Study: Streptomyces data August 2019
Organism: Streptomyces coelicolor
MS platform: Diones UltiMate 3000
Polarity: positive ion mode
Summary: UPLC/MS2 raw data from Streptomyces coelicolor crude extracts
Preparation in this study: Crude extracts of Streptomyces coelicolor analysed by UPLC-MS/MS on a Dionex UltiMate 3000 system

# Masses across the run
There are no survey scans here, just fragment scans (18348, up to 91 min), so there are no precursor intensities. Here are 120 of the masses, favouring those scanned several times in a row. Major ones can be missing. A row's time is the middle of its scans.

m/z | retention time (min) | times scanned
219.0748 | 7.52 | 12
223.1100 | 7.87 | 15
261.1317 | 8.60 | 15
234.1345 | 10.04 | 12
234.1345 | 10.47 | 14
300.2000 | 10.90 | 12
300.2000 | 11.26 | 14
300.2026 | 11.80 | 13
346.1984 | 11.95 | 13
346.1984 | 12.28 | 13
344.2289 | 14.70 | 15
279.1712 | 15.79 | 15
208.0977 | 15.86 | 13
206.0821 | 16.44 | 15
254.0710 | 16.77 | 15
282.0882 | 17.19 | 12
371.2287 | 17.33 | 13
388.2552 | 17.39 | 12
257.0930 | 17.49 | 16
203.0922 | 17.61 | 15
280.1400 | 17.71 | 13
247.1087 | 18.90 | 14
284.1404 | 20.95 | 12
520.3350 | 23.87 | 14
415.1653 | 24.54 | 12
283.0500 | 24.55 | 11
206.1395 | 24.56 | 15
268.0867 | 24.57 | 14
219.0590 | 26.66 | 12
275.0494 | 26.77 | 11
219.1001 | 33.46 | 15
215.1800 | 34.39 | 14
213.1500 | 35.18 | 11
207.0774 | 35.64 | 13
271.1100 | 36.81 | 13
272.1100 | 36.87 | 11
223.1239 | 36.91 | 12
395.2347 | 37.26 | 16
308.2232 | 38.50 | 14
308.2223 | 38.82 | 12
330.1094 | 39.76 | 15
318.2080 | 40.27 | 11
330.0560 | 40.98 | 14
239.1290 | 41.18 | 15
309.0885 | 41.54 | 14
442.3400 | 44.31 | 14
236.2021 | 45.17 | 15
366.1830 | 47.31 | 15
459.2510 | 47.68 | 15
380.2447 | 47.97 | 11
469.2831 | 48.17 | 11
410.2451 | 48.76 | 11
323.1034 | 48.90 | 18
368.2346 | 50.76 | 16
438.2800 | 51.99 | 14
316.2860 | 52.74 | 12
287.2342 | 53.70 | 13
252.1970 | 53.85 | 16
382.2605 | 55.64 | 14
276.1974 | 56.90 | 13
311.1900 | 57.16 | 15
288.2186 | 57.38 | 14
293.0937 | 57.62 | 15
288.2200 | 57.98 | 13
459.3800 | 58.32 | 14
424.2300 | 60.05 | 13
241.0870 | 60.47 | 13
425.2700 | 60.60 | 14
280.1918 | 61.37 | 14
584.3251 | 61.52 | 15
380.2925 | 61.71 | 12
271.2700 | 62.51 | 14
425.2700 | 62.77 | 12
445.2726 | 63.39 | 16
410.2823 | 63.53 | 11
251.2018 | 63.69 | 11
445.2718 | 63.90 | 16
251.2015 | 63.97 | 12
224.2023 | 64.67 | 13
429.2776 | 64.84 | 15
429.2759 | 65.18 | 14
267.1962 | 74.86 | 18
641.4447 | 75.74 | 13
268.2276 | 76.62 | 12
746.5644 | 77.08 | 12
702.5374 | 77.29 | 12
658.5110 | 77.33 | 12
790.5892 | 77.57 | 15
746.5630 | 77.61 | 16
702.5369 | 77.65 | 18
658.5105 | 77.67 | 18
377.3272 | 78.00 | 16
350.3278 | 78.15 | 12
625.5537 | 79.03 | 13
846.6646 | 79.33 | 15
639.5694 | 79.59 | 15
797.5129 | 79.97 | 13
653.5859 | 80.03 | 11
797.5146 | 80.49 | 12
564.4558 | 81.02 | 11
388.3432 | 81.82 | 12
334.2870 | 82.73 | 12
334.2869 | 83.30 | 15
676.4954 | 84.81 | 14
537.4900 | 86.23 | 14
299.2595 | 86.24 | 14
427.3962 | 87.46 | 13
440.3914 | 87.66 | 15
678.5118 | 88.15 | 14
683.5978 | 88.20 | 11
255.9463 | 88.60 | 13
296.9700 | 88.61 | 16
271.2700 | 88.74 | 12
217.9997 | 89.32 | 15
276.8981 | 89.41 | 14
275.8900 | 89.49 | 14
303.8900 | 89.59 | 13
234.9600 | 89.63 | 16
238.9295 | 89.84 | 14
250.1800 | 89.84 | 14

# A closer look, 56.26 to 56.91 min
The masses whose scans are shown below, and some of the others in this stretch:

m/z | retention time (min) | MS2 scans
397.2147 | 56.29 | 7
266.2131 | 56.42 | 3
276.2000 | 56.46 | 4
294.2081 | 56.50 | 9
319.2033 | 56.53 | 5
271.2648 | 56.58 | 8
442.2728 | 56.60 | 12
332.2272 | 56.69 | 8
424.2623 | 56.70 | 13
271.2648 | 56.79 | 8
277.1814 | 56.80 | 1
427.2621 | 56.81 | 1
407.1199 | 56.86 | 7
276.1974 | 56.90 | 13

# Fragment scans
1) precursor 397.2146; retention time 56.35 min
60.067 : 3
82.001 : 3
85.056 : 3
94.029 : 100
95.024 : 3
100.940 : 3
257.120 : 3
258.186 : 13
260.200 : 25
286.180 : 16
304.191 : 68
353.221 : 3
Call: By mass alone: 94.029 C5H4NO+. Formula candidates: C18H34N2NaO4S+ 0.15.

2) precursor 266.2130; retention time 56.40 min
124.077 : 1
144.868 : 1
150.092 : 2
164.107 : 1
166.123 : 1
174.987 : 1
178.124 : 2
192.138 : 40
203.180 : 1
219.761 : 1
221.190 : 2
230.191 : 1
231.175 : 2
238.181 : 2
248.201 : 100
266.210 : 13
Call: The ion is C16H28NO2+. This scan alone may not settle the call.

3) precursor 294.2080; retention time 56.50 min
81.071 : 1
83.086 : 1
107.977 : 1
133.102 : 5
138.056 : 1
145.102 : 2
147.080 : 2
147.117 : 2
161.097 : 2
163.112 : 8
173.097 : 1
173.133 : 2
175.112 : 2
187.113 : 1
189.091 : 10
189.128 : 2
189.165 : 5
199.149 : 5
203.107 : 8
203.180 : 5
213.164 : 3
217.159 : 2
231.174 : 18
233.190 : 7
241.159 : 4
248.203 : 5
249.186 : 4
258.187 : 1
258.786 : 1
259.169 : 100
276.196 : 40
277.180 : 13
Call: Ion formula probably C17H28NO3+. This ion alone may not settle the call.

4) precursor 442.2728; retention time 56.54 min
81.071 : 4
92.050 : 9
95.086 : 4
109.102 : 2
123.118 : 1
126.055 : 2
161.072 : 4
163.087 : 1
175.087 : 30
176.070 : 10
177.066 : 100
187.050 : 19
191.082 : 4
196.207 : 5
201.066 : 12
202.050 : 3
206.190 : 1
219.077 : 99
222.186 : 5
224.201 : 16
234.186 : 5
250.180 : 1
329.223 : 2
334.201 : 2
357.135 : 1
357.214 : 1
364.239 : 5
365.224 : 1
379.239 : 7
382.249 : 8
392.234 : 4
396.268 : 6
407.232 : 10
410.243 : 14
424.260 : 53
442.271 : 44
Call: Ion formula probably C25H36N3O4+. This scan alone may not settle the call.

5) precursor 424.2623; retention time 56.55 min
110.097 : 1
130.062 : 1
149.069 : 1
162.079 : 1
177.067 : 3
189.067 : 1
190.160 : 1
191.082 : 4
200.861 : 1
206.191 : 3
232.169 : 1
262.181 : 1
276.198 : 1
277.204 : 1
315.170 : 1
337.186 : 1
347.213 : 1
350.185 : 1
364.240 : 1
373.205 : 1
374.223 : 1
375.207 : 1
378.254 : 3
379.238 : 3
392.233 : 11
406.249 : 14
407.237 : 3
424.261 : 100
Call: Mass differences fit NH3 to 407.237. By mass alone: 110.097 C7H12N+.

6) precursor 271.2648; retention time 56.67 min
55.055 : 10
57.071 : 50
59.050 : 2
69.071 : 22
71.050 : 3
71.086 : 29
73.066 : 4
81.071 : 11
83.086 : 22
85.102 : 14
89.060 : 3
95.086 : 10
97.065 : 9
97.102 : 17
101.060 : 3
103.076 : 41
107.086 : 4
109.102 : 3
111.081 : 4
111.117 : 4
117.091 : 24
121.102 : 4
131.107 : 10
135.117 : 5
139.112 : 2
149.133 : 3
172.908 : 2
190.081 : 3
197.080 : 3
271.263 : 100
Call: By mass alone: 131.107 C7H15O2+, 117.091 C6H13O2+, 111.117 C8H15+, 103.076 C5H11O2+, 97.102 C7H13+, 89.060 C4H9O2+, 85.102 C6H13+, 83.086 C6H11+, 73.066 C4H9O+, 71.086 C5H11+, 71.050 C4H7O+, 69.071 C5H9+.

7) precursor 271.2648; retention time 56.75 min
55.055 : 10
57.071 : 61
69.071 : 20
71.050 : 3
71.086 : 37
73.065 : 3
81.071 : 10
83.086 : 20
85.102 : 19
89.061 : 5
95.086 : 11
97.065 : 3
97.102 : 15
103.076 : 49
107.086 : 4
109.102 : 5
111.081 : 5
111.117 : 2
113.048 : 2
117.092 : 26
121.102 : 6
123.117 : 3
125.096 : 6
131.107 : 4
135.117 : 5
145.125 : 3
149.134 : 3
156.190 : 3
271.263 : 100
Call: Ion C17H35O2+, likely [M+H]+ of C17H34O2; structure open.
Peaks:
  271.263 = precursor
  149.134 = C11H17+
  135.117 = C10H15+
  131.107 = C7H15O2+
  125.096 = C8H13O+
  123.117 = C9H15+
  121.102 = C9H13+
  117.092 = C6H13O2+
  111.081 = C7H11O+
  109.102 = C8H13+
  107.086 = C8H11+
  103.076 = C5H11O2+
  97.102 = C7H13+
  97.065 = C6H9O+
  95.086 = C7H11+
  85.102 = C6H13+
  83.086 = C6H11+
  81.071 = C6H9+
  73.065 = C4H9O+
  71.086 = C5H11+
  71.050 = C4H7O+
  69.071 = C5H9+
  57.071 = C4H9+
  55.055 = C4H7+
Possible structures for C17H34O2 [M+H]+ (probability):
  Methyl hexadecanoate, CCCCCCCCCCCCCCCC(=O)OC (38%)
  other (62%)

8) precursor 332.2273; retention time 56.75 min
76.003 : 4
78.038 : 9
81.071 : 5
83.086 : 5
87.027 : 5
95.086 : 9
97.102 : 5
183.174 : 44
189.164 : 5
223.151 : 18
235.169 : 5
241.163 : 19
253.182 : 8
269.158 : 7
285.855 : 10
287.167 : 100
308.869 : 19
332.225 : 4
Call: By mass alone: 97.102 C7H13+, 95.086 C7H11+, 81.071 C6H9+.

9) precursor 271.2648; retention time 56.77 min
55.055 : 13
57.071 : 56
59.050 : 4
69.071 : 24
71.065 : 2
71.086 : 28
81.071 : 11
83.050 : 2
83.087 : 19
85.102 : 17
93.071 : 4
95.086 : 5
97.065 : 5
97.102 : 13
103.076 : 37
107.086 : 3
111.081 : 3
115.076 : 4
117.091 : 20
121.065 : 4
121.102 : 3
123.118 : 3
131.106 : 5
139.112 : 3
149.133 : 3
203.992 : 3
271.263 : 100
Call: By mass alone: 117.091 C6H13O2+, 115.076 C6H11O2+, 103.076 C5H11O2+, 97.102 C7H13+, 85.102 C6H13+, 83.087 C6H11+, 71.086 C5H11+, 69.071 C5H9+.

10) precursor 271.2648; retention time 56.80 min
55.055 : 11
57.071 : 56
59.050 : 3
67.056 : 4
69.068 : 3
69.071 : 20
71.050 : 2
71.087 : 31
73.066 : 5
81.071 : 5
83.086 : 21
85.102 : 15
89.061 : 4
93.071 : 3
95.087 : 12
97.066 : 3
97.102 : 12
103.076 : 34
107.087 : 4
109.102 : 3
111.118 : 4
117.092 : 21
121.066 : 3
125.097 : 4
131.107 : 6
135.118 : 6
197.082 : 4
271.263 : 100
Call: By mass alone: 131.107 C7H15O2+, 117.092 C6H13O2+, 111.118 C8H15+, 103.076 C5H11O2+, 97.102 C7H13+, 89.061 C4H9O2+, 85.102 C6H13+, 83.086 C6H11+, 71.087 C5H11+, 69.071 C5H9+.

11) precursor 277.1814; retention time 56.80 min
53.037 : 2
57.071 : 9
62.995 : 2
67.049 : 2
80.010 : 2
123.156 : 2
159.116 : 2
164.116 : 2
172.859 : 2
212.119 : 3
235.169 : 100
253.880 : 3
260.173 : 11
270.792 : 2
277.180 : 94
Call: Ion formula probably C17H25O3+. This scan alone may not settle the call.

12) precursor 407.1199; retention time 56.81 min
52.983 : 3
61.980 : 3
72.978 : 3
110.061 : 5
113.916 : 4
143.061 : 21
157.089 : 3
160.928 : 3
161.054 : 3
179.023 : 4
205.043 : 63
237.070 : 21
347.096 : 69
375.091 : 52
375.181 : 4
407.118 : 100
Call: By mass alone: 143.061 C9H7N2+, 110.061 C6H8NO+.

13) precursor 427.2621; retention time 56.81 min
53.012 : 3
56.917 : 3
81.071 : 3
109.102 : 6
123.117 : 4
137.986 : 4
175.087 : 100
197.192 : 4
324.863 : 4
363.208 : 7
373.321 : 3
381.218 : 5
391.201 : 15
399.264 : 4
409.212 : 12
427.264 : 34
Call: Ion formula probably C25H35N2O4+. This scan alone may not settle the call.

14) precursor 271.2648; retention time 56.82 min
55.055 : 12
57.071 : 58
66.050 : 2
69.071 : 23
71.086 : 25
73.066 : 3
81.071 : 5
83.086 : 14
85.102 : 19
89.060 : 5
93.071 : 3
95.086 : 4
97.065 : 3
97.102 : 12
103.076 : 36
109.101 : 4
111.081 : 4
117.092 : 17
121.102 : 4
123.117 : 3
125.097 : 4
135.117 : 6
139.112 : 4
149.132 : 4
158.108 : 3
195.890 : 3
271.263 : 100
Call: By mass alone: 117.092 C6H13O2+, 103.076 C5H11O2+, 97.102 C7H13+, 89.060 C4H9O2+, 85.102 C6H13+, 83.086 C6H11+, 71.086 C5H11+, 69.071 C5H9+.

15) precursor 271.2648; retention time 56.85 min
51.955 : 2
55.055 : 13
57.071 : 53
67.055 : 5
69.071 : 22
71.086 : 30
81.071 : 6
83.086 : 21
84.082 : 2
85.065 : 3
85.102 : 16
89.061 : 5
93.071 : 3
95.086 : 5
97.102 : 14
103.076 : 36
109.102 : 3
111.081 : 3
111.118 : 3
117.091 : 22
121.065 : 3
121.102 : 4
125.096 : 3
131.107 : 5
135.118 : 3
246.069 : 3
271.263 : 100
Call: By mass alone: 131.107 C7H15O2+, 117.091 C6H13O2+, 111.118 C8H15+, 103.076 C5H11O2+, 97.102 C7H13+, 89.061 C4H9O2+, 85.102 C6H13+, 83.086 C6H11+, 71.086 C5H11+, 69.071 C5H9+.

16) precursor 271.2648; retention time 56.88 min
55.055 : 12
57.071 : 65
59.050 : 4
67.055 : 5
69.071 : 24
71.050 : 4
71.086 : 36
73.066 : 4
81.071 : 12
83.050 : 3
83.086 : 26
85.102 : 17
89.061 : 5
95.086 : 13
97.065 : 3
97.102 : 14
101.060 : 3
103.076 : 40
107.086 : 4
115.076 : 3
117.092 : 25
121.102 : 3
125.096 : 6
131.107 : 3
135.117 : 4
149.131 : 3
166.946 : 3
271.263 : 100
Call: Ion C17H35O2+, likely [M+H]+ of C17H34O2; structure open.
Peaks:
  271.263 = precursor
  125.096 = C8H13O+
  121.102 = C9H13+
  117.092 = C6H13O2+
  115.076 = C6H11O2+
  107.086 = C8H11+
  103.076 = C5H11O2+
  101.060 = C5H9O2+
  97.102 = C7H13+
  97.065 = C6H9O+
  95.086 = C7H11+
  85.102 = C6H13+
  83.086 = C6H11+
  83.050 = C5H7O+
  81.071 = C6H9+
  73.066 = C4H9O+
  71.086 = C5H11+
  71.050 = C4H7O+
  69.071 = C5H9+
  67.055 = C5H7+
  59.050 = C3H7O+
  57.071 = C4H9+
  55.055 = C4H7+
Possible structures for C17H34O2 [M+H]+ (probability):
  Methyl hexadecanoate, CCCCCCCCCCCCCCCC(=O)OC (38%)
  other (62%)

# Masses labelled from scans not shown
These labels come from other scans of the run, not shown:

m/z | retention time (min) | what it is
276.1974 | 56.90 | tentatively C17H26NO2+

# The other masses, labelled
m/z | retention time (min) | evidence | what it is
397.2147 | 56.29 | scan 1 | unassigned
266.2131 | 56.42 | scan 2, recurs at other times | probably C16H28NO2+ (perhaps background, or a peak's tail)
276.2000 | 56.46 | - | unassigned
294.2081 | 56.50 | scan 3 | tentatively C17H28NO3+
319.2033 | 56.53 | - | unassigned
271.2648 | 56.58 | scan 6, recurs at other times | unassigned (perhaps background, or a peak's tail)
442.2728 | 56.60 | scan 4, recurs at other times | tentatively C25H36N3O4+ (perhaps background, or a peak's tail)
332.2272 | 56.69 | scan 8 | unassigned
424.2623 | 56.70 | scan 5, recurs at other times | unassigned (perhaps background, or a peak's tail)
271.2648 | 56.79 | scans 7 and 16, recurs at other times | probably C17H34O2 [M+H]+ (perhaps background, or a peak's tail)
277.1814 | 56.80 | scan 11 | tentatively C17H25O3+
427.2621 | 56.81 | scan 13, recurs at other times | tentatively C25H35N2O4+ (perhaps background, or a peak's tail)
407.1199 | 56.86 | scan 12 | unassigned